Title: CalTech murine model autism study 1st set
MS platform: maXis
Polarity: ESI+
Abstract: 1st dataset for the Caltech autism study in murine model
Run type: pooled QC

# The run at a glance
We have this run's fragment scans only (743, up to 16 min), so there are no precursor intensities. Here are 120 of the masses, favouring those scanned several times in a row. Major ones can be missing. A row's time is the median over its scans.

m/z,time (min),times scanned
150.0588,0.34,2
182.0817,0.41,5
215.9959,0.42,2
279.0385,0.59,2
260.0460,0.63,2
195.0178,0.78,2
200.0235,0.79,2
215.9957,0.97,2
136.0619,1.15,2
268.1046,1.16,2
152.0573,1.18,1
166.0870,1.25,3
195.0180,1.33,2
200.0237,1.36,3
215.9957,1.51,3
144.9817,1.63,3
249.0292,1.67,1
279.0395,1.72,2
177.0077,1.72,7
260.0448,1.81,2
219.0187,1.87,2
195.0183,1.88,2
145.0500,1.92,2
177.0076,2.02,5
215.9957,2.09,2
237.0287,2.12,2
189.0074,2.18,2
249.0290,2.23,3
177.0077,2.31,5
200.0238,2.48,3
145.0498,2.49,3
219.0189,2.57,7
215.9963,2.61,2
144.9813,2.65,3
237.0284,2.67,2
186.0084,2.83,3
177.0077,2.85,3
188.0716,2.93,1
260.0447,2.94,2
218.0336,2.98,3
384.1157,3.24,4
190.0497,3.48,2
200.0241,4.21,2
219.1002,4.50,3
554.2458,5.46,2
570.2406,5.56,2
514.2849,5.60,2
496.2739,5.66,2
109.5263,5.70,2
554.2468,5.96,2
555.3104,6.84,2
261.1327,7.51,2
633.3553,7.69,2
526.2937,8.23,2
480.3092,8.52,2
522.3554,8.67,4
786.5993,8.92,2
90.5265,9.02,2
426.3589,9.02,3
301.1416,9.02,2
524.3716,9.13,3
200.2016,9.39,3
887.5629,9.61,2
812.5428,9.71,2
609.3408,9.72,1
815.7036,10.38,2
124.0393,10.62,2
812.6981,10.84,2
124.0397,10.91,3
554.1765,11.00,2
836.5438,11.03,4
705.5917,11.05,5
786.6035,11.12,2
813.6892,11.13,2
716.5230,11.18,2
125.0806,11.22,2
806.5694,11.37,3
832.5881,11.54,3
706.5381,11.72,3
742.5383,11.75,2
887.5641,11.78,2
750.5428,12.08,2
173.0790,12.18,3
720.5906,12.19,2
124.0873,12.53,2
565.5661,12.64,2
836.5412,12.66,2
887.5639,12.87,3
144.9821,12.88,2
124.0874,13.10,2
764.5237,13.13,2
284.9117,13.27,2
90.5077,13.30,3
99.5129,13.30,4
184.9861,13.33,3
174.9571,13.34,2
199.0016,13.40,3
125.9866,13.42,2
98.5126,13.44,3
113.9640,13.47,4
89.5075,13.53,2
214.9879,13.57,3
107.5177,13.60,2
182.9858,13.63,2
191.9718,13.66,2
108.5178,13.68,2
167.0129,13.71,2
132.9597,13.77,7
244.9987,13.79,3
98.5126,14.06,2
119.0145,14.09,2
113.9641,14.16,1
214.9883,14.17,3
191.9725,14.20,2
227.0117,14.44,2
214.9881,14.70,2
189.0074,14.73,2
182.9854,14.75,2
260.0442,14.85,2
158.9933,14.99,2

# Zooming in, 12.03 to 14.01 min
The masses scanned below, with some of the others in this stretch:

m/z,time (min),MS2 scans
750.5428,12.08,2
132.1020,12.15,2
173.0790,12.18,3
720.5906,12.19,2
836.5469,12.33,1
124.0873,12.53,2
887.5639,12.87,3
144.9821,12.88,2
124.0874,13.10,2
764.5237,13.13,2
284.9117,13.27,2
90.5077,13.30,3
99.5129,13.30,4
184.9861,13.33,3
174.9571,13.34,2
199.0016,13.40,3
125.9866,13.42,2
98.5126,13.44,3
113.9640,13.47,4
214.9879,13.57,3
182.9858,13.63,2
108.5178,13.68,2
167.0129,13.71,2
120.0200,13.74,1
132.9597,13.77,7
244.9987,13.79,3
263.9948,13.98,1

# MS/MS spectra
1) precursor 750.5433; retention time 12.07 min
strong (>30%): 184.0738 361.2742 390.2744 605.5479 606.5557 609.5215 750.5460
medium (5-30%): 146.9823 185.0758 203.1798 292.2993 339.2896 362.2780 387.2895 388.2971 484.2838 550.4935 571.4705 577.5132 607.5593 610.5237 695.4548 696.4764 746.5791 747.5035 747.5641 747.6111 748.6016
Ion formula probably C43H77NO7P+.
Assigned peaks: m/z 750.5460 precursor; m/z 609.5215 C41H69O3+; m/z 605.5479 C39H73O4+; m/z 577.5132 C37H69O4+; m/z 571.4705 C37H63O4+; m/z 484.2838 C25H43NO6P+; m/z 390.2744 C20H41NO4P+; m/z 387.2895 C25H39O3+; m/z 361.2742 C23H37O3+; m/z 339.2896 C21H39O3+; m/z 292.2993 C20H38N+; m/z 203.1798 C15H23+

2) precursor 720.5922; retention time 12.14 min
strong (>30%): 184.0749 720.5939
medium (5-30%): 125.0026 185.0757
Likely the lipid PC O-32:0 (C40H82NO7P, [M+H]+).
Assigned peaks: m/z 720.5939 precursor; m/z 184.0749 C12H10NO+

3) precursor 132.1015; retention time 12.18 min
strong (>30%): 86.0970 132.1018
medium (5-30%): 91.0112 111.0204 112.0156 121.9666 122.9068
Likely formula C6H13NO2 ([M+H]+, ion C6H14NO2+). A better scan would help confirm this.
Candidates for C6H13NO2 [M+H]+, with the chance of each: Isoleucine, CCC(C)C(N)C(=O)O: 0.27; Leucine, CC(C)CC(N)C(=O)O: 0.04; none of these: 0.69
Assigned peaks: m/z 132.1018 precursor; m/z 86.0970 C5H12N+ loss of CH2O2

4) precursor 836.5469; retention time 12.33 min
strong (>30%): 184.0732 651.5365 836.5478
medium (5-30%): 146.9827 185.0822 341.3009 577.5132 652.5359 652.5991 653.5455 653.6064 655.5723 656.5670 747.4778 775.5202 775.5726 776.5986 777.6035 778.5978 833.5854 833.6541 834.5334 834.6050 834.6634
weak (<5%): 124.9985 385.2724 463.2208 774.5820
The ion is C46H79NO10P+.

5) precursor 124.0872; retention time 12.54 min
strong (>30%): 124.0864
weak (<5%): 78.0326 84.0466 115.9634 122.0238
Ion formula probably C6H10N3+. A better scan would help confirm this.

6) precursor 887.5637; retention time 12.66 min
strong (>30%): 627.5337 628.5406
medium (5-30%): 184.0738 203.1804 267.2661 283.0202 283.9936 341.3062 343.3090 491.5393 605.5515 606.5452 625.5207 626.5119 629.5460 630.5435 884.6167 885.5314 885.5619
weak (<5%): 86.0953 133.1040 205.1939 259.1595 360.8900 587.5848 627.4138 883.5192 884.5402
Likely the lipid PI 38:4 (C47H83O13P, [M+H]+). A better scan would help confirm this.
Assigned peaks: m/z 628.5406 C41H72O4+•; m/z 627.5337 C41H71O4+; m/z 625.5207 C41H69O4+; m/z 605.5515 C39H73O4+; m/z 341.3062 C21H41O3+; m/z 283.0202 C8H12O9P+; m/z 267.2661 C18H35O+; m/z 205.1939 C15H25+

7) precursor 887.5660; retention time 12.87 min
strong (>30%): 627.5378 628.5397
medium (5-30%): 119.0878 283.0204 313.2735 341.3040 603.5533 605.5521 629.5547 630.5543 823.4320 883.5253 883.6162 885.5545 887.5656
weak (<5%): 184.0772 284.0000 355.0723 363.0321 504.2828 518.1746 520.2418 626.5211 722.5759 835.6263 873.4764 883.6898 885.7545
Ion formula probably C47H84O13P+.

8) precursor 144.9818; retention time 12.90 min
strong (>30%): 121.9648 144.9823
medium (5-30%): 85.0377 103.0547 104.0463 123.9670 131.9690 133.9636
Ion formula probably C2H7ClO3P+. Much of the strong signal is not assigned to this ion.

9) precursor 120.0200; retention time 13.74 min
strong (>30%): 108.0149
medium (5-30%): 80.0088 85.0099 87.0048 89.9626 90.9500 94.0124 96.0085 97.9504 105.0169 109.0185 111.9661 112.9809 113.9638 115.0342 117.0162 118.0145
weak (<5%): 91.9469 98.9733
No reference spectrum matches. Formula: undetermined.

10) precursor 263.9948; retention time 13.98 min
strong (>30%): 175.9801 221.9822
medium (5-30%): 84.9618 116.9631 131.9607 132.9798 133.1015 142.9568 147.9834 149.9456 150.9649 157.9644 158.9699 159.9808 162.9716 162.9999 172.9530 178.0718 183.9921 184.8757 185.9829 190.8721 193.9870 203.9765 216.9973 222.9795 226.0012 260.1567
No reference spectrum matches. Formula: undetermined.

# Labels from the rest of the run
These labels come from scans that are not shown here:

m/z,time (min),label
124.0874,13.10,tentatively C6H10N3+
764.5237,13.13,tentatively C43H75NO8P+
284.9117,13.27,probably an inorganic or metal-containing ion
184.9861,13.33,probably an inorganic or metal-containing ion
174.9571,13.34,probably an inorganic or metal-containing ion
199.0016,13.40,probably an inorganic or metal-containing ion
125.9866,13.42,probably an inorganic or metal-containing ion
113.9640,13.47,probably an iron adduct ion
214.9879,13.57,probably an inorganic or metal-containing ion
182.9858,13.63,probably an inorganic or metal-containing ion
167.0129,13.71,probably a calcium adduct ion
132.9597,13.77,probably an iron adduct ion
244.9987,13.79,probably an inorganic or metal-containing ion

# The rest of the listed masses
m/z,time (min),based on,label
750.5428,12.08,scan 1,tentatively C43H77NO7P+
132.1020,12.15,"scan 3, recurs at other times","probably C6H13NO2 [M+H]+ (perhaps background, or a peak's tail)"
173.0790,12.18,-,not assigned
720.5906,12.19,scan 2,"likely PC O-32:0, C40H82NO7P [M+H]+"
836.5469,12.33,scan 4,probably C46H79NO10P+
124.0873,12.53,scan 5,tentatively C6H10N3+
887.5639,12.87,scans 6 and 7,"likely PI 38:4, C47H83O13P [M+H]+"
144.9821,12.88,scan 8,tentatively C2H7ClO3P+ (the spectrum may be mixed)
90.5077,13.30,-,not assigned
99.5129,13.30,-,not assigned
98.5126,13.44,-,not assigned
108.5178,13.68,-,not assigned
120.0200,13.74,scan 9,not assigned
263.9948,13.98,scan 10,not assigned